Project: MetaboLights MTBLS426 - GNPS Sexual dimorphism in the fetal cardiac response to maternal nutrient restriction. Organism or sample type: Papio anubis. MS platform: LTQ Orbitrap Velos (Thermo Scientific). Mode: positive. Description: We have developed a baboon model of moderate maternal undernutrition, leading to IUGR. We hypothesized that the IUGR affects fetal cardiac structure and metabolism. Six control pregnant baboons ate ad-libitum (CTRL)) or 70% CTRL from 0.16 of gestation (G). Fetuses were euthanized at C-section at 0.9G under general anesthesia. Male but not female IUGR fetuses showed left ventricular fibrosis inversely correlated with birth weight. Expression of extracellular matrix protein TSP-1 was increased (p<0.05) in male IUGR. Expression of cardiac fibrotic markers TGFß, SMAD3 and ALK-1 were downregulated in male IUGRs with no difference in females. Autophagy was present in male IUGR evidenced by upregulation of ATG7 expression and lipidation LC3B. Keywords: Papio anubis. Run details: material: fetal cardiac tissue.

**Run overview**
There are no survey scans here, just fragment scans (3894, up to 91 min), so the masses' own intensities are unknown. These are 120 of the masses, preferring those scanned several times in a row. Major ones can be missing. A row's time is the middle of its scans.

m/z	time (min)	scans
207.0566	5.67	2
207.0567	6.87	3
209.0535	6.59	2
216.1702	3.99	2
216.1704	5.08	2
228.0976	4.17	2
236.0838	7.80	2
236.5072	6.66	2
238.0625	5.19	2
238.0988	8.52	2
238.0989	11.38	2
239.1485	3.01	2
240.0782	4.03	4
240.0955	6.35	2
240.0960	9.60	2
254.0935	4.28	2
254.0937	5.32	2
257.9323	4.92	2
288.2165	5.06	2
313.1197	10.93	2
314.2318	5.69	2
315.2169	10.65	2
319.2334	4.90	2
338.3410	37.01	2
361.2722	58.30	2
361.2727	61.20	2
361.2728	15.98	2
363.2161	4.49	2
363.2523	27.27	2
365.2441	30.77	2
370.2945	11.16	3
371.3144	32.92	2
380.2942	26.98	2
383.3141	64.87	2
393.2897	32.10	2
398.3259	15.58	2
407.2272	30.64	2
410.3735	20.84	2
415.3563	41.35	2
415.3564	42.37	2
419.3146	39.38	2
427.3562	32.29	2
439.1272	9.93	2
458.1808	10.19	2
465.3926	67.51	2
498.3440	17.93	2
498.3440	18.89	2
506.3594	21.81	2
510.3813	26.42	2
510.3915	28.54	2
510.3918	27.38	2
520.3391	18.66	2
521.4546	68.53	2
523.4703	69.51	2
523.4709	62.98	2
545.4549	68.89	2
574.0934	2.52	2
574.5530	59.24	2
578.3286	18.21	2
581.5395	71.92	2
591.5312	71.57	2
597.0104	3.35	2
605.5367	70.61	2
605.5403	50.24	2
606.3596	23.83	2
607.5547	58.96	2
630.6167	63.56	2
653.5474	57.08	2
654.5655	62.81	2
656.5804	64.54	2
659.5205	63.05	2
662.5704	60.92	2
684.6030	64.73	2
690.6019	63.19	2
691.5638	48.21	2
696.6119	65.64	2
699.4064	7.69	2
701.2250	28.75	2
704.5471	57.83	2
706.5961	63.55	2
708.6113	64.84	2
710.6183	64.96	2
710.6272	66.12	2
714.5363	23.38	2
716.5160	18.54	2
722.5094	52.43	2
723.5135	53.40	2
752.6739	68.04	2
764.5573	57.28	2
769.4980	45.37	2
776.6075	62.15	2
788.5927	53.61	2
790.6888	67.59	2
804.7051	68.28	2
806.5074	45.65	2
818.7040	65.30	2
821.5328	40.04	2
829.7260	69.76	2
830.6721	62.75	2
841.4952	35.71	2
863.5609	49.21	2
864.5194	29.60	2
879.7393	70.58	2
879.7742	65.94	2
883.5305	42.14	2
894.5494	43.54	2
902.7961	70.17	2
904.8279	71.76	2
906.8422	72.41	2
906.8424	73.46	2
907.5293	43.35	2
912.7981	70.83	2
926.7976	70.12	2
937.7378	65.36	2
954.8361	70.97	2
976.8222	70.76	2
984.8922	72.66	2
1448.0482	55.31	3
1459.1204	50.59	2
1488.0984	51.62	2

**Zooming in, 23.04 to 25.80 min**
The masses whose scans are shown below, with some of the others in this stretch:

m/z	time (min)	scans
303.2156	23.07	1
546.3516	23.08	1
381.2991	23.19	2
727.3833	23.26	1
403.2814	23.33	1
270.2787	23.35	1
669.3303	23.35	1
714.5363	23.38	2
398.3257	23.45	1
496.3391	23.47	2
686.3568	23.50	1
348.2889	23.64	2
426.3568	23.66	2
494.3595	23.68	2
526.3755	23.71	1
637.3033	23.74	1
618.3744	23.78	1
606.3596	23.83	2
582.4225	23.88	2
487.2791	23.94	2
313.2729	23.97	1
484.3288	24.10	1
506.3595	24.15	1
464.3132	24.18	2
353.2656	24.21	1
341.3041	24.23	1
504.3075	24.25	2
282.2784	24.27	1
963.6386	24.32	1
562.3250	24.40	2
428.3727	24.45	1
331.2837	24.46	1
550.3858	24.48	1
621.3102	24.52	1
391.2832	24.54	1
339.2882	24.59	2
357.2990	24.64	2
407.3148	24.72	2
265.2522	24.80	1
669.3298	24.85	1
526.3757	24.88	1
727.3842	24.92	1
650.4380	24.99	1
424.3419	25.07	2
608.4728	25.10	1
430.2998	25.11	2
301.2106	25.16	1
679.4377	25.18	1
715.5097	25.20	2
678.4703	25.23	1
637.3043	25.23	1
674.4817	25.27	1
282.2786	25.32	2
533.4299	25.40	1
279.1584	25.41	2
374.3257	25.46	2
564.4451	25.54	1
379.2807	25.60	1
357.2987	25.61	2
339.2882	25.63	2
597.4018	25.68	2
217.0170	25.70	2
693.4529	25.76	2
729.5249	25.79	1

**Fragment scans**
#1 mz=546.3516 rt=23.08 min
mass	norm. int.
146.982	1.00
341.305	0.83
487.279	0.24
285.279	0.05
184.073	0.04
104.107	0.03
Likely the lipid LPC 18:0 (C26H54NO7P, [M+Na]+). (p = 0.70).
Peak assignments:
- 487.279 = C23H45NaO7P+
- 341.305 = C21H41O3+
- 285.279 = C18H37O2+
- 146.982 = C2H5NaO4P+

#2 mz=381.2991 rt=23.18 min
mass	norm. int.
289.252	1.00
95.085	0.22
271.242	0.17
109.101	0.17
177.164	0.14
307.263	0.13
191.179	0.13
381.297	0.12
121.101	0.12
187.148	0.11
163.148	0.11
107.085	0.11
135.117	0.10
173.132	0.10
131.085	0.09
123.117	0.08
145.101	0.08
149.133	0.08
Likely formula C23H40O4 ([M+H]+, ion C23H41O4+). (p = 0.95).
Peak assignments:
- 381.297 = C23H41O4+ (precursor)
- 307.263 = C20H35O2+
- 289.252 = C20H33O+
- 271.242 = C20H31+
- 191.179 = C14H23+
- 187.148 = C14H19+
- 177.164 = C13H21+
- 173.132 = C13H17+
- 163.148 = C12H19+
- 149.133 = C11H17+
- 145.101 = C11H13+
- 135.117 = C10H15+
- 131.085 = C10H11+
- 123.117 = C9H15+
- 121.101 = C9H13+
- 109.101 = C8H13+
- 107.085 = C8H11+
- 95.085 = C7H11+

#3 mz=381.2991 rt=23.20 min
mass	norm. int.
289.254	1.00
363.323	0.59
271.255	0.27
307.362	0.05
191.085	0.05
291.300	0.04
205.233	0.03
Ion formula C23H41O4+; adduct and structure open. This scan alone may not settle the call.

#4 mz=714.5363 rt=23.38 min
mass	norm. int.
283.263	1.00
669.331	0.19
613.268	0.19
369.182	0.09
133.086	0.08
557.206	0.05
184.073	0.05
Tentatively CCCCCCCCCCCCCCCC(=O)OCCOCCOCCOCCOCCOCCOCCOCCOCCOCCO or a related isomer (C36H72O12, [M+NH4]+). (p = 0.68).
Peak assignments:
- 283.263 = C18H35O2+
- 133.086 = C6H13O3+

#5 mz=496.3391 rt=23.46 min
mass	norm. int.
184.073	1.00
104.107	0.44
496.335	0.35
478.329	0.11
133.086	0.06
Fragments are those of a lysophosphatidylcholine. Mass fits LPC 16:0, C24H50NO7P, as [M+H]+.
Peak assignments:
- 496.335 = C24H51NO7P+ (precursor)
- 478.329 = C24H49NO6P+
- 184.073 = C5H15NO4P+
- 104.107 = C5H14NO+

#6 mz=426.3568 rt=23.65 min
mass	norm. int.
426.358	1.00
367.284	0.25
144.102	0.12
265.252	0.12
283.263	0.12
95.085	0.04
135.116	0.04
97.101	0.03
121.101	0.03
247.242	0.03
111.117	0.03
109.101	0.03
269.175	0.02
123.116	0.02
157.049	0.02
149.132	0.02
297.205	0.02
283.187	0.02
Ion formula C25H48NO4+; adduct and structure open. (p = 1.00).
Peak assignments:
- 426.358 = C25H48NO4+ (precursor)
- 367.284 = C22H39O4+
- 297.205 = C17H29O4+
- 283.263 = C18H35O2+
- 269.175 = C15H25O4+
- 265.252 = C18H33O+
- 247.242 = C18H31+
- 157.049 = C7H9O4+
- 149.132 = C11H17+
- 144.102 = C7H14NO2+
- 135.116 = C10H15+
- 123.116 = C9H15+
- 121.101 = C9H13+
- 111.117 = C8H15+
- 109.101 = C8H13+
- 97.101 = C7H13+
- 95.085 = C7H11+

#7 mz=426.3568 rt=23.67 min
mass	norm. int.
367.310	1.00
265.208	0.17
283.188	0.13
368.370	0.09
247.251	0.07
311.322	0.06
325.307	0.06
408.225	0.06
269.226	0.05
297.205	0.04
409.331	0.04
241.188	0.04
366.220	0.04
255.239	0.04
Ion formula C25H48NO4+; adduct and structure open. This scan alone may not settle the call.

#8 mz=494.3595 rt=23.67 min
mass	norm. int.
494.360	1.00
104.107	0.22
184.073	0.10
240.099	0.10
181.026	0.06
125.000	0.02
Likely formula C25H52NO6P ([M+H]+, ion C25H53NO6P+). (p = 0.97).
Peak assignments:
- 494.360 = C25H53NO6P+ (precursor)
- 240.099 = C8H19NO5P+
- 184.073 = C5H15NO4P+
- 181.026 = C5H10O5P+
- 125.000 = C2H6O4P+
- 104.107 = C5H14NO+

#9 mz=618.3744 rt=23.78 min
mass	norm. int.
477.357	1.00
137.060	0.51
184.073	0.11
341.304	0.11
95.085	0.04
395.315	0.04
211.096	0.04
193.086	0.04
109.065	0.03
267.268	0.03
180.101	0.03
Ion formula C31H57NO9P+; adduct and structure open. (p = 0.96). Likely class: Glycerophospholipids.
Peak assignments:
- 477.357 = C29H49O5+
- 341.304 = C21H41O3+
- 184.073 = C5H15NO4P+
- 137.060 = C8H9O2+
- 95.085 = C7H11+

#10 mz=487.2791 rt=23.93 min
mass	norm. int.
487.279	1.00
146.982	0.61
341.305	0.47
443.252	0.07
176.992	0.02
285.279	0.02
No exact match. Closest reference: LPA 18:0 ([M+Na]+ 461.2639), shifted by +26.0157 (+C2H2). 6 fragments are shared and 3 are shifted. That gives C23H45O7P ([M+Na]+). Likely change: C2H2 more (two carbons and a double bond). The formula is firmer than the structure.
Peak assignments:
- 487.279 = C23H45NaO7P+ (precursor)
- 443.252 = C21H41NaO6P+
- 341.305 = C21H41O3+
- 285.279 = C18H37O2+
- 176.992 = C3H7NaO5P+
- 146.982 = C2H5NaO4P+

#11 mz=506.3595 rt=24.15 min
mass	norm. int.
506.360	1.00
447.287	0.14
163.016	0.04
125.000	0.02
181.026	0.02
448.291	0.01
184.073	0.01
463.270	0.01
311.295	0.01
LPC O-18:2, C26H52NO6P, [M+H]+ (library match).
Peak assignments:
- 506.360 = C26H53NO6P+ (precursor)
- 447.287 = C23H44O6P+
- 184.073 = C5H15NO4P+
- 181.026 = C5H10O5P+
- 163.016 = C5H8O4P+
- 125.000 = C2H6O4P+

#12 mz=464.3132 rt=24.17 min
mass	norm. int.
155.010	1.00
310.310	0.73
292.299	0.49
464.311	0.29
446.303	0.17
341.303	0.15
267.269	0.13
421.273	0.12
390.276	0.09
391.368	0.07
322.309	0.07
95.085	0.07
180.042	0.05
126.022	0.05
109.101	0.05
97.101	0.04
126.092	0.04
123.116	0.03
Ion formula C23H47NO6P+; adduct and structure open. (p = 0.99). Likely class: Glycerophospholipids.
Peak assignments:
- 464.311 = C23H47NO6P+ (precursor)
- 446.303 = C23H45NO5P+
- 421.273 = C21H42O6P+
- 390.276 = C20H41NO4P+
- 341.303 = C21H41O3+
- 322.309 = C21H40NO+
- 310.310 = C20H40NO+
- 292.299 = C20H38N+
- 267.269 = C18H35O+
- 180.042 = C5H11NO4P+
- 155.010 = C3H8O5P+
- 126.092 = C7H12NO+
- 109.101 = C8H13+
- 97.101 = C7H13+
- 95.085 = C7H11+

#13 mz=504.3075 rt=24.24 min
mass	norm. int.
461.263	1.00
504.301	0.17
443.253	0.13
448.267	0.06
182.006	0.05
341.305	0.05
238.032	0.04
[M+Na]+ of LPE 18:0, C23H48NO7P; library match, given at the level the spectrum supports.
Peak assignments:
- 504.301 = C23H48NNaO7P+ (precursor)
- 461.263 = C21H43NaO7P+
- 443.253 = C21H41NaO6P+
- 341.305 = C21H41O3+

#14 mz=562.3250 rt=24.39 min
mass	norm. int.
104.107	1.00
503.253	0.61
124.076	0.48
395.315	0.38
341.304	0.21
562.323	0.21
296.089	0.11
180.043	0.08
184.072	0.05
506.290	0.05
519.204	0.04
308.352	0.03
A weak lead: LPC 18:0, C26H54NO7P, [M+K]+. (p = 0.63).
Peak assignments:
- 562.323 = C26H54KNO7P+ (precursor)
- 503.253 = C23H45KO7P+
- 395.315 = C24H43O4+
- 341.304 = C21H41O3+
- 184.072 = C5H15NO4P+
- 124.076 = C7H10NO+
- 104.107 = C5H14NO+

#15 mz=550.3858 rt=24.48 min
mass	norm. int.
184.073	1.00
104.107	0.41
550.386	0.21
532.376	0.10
lysophosphatidylcholine; LPC 20:1; C28H56NO7P; [M+H]+.
Peak assignments:
- 550.386 = C28H57NO7P+ (precursor)
- 532.376 = C28H55NO6P+
- 184.073 = C5H15NO4P+
- 104.107 = C5H14NO+

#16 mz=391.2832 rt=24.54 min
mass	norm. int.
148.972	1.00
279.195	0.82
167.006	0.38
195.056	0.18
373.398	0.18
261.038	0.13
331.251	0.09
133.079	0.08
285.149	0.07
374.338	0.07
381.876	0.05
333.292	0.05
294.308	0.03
Best ion formula, uncertain: C24H39O4+. Some main peaks are unassigned, so the spectrum may be mixed.

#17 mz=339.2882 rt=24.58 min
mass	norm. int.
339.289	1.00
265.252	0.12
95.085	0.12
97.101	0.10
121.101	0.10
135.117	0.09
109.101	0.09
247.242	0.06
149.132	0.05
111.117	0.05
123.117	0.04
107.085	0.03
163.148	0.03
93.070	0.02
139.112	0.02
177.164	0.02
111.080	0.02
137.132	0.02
Ion formula C21H39O3+; adduct and structure open. (p = 1.00).
Peak assignments:
- 339.289 = C21H39O3+ (precursor)
- 265.252 = C18H33O+
- 247.242 = C18H31+
- 177.164 = C13H21+
- 163.148 = C12H19+
- 149.132 = C11H17+
- 139.112 = C9H15O+
- 137.132 = C10H17+
- 135.117 = C10H15+
- 123.117 = C9H15+
- 121.101 = C9H13+
- 111.117 = C8H15+
- 111.080 = C7H11O+
- 109.101 = C8H13+
- 107.085 = C8H11+
- 97.101 = C7H13+
- 95.085 = C7H11+
- 93.070 = C7H9+

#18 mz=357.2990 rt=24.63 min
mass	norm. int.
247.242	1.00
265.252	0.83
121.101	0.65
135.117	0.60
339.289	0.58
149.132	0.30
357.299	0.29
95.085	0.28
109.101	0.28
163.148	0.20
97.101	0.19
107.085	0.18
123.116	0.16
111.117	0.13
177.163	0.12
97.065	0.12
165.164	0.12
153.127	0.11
[M+H]+ of MG 18:1, C21H40O4; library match, given at the level the spectrum supports.
Peak assignments:
- 357.299 = C21H41O4+ (precursor)
- 339.289 = C21H39O3+
- 265.252 = C18H33O+
- 247.242 = C18H31+
- 177.163 = C13H21+
- 165.164 = C12H21+
- 163.148 = C12H19+
- 153.127 = C10H17O+
- 149.132 = C11H17+
- 135.117 = C10H15+
- 123.116 = C9H15+
- 121.101 = C9H13+
- 111.117 = C8H15+
- 109.101 = C8H13+
- 107.085 = C8H11+
- 97.101 = C7H13+
- 97.065 = C6H9O+
- 95.085 = C7H11+

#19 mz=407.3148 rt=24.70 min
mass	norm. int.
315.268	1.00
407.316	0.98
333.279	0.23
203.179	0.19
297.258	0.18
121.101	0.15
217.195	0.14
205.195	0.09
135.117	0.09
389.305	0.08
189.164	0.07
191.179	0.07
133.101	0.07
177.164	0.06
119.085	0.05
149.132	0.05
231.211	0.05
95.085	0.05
Likely formula C25H42O4 ([M+H]+, ion C25H43O4+). (p = 0.97).
Peak assignments:
- 407.316 = C25H43O4+ (precursor)
- 389.305 = C25H41O3+
- 333.279 = C22H37O2+
- 315.268 = C22H35O+
- 297.258 = C22H33+
- 231.211 = C17H27+
- 217.195 = C16H25+
- 205.195 = C15H25+
- 203.179 = C15H23+
- 191.179 = C14H23+
- 189.164 = C14H21+
- 177.164 = C13H21+
- 149.132 = C11H17+
- 135.117 = C10H15+
- 133.101 = C10H13+
- 121.101 = C9H13+
- 119.085 = C9H11+
- 95.085 = C7H11+

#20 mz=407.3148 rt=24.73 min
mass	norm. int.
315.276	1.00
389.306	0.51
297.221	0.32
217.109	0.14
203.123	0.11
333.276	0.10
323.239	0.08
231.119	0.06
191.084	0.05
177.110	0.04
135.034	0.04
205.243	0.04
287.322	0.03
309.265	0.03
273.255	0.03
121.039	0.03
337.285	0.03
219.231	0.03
Ion formula C25H43O4+; adduct and structure open. This scan alone may not settle the call. Some main peaks are unassigned, so the spectrum may be mixed.

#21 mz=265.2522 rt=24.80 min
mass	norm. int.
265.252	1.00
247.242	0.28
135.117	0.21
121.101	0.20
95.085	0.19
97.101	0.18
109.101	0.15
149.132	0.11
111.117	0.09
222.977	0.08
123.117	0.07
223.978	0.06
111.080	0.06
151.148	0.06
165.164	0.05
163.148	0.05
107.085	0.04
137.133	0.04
Ion formula C18H33O+; adduct and structure open. (p = 1.00). Likely class: Fatty Acyls.
Peak assignments:
- 265.252 = C18H33O+ (precursor)
- 247.242 = C18H31+
- 165.164 = C12H21+
- 163.148 = C12H19+
- 151.148 = C11H19+
- 149.132 = C11H17+
- 137.133 = C10H17+
- 135.117 = C10H15+
- 123.117 = C9H15+
- 121.101 = C9H13+
- 111.117 = C8H15+
- 111.080 = C7H11O+
- 109.101 = C8H13+
- 107.085 = C8H11+
- 97.101 = C7H13+
- 95.085 = C7H11+

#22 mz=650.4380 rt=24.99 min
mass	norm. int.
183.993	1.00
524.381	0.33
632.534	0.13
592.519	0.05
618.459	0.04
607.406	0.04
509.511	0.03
Formula candidates: C33H65NO9P+ 0.45. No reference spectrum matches.

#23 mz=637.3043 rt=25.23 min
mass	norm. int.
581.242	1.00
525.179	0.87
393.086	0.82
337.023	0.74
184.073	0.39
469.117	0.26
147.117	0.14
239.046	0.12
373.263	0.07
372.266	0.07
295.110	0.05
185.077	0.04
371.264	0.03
Precursor loses C4H8 to 581.242. Small ions: 147.117 C11H15+. No formula scored well. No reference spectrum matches.

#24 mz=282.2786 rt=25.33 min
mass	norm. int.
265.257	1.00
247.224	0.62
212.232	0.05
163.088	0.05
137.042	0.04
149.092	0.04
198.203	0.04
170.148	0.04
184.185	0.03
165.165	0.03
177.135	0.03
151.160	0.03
Best ion formula, uncertain: C18H36NO+. Some main peaks are unassigned, so the spectrum may be mixed.

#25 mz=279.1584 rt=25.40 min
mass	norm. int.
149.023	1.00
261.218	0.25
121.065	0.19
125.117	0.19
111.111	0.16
Likely formula C16H22O4 ([M+H]+, ion C16H23O4+). (p = 0.77).
Peak assignments:
- 149.023 = C8H5O3+
- 121.065 = C8H9O+
Chance of each structure for C16H22O4 [M+H]+:
- Octyl hydrogen phthalate, CCCCCCCCOC(=O)c1ccccc1C(=O)O: 0.23
- Diisobutyl phthalate, CC(C)COC(=O)c1ccccc1C(=O)OCC(C)C: 0.04
- Dibutyl phthalate, CCCCOC(=O)c1ccccc1C(=O)OCCCC: 0.03
- none of these: 0.70

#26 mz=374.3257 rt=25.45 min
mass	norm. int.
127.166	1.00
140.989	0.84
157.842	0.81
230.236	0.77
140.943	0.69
Ion formula C21H44NO4+; adduct and structure open. This scan alone may not settle the call.

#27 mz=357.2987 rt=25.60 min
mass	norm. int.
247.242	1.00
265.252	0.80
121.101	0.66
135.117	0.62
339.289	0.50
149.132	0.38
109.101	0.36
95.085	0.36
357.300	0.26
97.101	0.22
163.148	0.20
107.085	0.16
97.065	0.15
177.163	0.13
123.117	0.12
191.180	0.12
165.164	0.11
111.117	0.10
MG 18:1, C21H40O4, [M+H]+ (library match).
Peak assignments:
- 357.300 = C21H41O4+ (precursor)
- 339.289 = C21H39O3+
- 265.252 = C18H33O+
- 247.242 = C18H31+
- 191.180 = C14H23+
- 177.163 = C13H21+
- 165.164 = C12H21+
- 163.148 = C12H19+
- 149.132 = C11H17+
- 135.117 = C10H15+
- 123.117 = C9H15+
- 121.101 = C9H13+
- 111.117 = C8H15+
- 109.101 = C8H13+
- 107.085 = C8H11+
- 97.101 = C7H13+
- 97.065 = C6H9O+
- 95.085 = C7H11+

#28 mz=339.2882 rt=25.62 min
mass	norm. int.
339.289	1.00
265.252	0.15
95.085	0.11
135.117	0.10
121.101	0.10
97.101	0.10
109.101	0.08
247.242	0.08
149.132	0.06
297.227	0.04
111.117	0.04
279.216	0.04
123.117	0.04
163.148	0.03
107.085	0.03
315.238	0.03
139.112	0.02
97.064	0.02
Ion formula C21H39O3+; adduct and structure open. (p = 1.00).
Peak assignments:
- 339.289 = C21H39O3+ (precursor)
- 265.252 = C18H33O+
- 247.242 = C18H31+
- 163.148 = C12H19+
- 149.132 = C11H17+
- 139.112 = C9H15O+
- 135.117 = C10H15+
- 123.117 = C9H15+
- 121.101 = C9H13+
- 111.117 = C8H15+
- 109.101 = C8H13+
- 107.085 = C8H11+
- 97.101 = C7H13+
- 97.064 = C6H9O+
- 95.085 = C7H11+

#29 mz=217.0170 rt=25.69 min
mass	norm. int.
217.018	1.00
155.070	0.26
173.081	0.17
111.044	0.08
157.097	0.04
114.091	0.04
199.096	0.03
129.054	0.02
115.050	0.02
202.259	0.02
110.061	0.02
No formula scored well. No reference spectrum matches.

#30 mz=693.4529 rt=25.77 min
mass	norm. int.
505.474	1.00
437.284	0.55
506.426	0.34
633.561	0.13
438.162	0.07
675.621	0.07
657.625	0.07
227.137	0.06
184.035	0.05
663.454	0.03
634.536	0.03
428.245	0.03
Ion formula C37H66NaO10+; adduct and structure open. This scan alone may not settle the call.

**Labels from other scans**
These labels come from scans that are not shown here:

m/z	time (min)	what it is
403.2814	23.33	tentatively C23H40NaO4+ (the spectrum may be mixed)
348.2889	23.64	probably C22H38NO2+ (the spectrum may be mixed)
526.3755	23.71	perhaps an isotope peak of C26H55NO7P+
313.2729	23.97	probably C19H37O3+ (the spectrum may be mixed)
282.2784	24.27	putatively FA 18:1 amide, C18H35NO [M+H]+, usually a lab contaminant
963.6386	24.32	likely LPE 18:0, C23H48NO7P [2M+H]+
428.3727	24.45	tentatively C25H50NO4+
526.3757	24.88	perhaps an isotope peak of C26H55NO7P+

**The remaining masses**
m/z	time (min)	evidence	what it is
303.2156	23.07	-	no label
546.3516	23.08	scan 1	likely LPC 18:0, C26H54NO7P [M+Na]+
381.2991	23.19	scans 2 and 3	probably C23H40O4 [M+H]+
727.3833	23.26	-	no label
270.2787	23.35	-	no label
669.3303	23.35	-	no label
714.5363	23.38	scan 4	tentatively CCCCCCCCCCCCCCCC(=O)OCCOCCOCCOCCOCCOCCOCCOCCOCCOCCO or an isomer, C36H72O12 [M+NH4]+, usually a lab contaminant
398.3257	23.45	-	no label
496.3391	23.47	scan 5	LPC 16:0, C24H50NO7P [M+H]+
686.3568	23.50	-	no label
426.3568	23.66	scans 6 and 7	C25H48NO4+
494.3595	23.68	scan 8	probably C25H52NO6P [M+H]+
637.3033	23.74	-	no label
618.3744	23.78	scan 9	C31H57NO9P+
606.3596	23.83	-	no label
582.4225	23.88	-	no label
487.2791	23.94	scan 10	probably C23H45O7P [M+Na]+
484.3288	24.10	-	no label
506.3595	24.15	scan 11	putatively LPC O-18:2, C26H52NO6P [M+H]+
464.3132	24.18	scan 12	C23H47NO6P+
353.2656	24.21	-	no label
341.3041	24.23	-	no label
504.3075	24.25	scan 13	putatively LPE 18:0, C23H48NO7P [M+Na]+
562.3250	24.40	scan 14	tentatively LPC 18:0, C26H54NO7P [M+K]+
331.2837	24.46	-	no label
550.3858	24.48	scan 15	LPC 20:1, C28H56NO7P [M+H]+
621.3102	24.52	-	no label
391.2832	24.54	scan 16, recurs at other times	tentatively C24H39O4+ (the spectrum may be mixed) (perhaps background, or a peak's tail)
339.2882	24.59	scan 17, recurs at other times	C21H39O3+ (perhaps background, or a peak's tail)
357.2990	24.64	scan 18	putatively MG 18:1, C21H40O4 [M+H]+
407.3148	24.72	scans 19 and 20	probably C25H42O4 [M+H]+
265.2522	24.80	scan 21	C18H33O+
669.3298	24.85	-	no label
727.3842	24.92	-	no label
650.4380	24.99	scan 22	no label
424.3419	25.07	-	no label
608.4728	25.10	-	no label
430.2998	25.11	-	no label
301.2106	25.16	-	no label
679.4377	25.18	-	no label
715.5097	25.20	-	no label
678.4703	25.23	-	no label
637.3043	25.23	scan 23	no label
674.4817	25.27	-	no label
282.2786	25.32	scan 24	tentatively C18H36NO+ (the spectrum may be mixed)
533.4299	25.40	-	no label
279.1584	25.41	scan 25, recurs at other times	probably C16H22O4 [M+H]+ (perhaps background, or a peak's tail)
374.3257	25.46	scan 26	probably C21H44NO4+
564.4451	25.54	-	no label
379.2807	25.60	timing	probably [M+Na]+ of the molecule that gives 357.2987 (putatively MG 18:1)
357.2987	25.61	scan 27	putatively MG 18:1, C21H40O4 [M+H]+
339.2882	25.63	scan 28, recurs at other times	C21H39O3+ (perhaps background, or a peak's tail)
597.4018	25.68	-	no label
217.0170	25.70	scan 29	no label
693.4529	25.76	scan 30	probably C37H66NaO10+
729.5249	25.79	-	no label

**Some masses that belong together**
- At 25.61 min, 2 masses probably come from one molecule, putatively MG 18:1 (C21H40O4): 357.2987 [M+H]+ and 379.2807 [M+Na]+.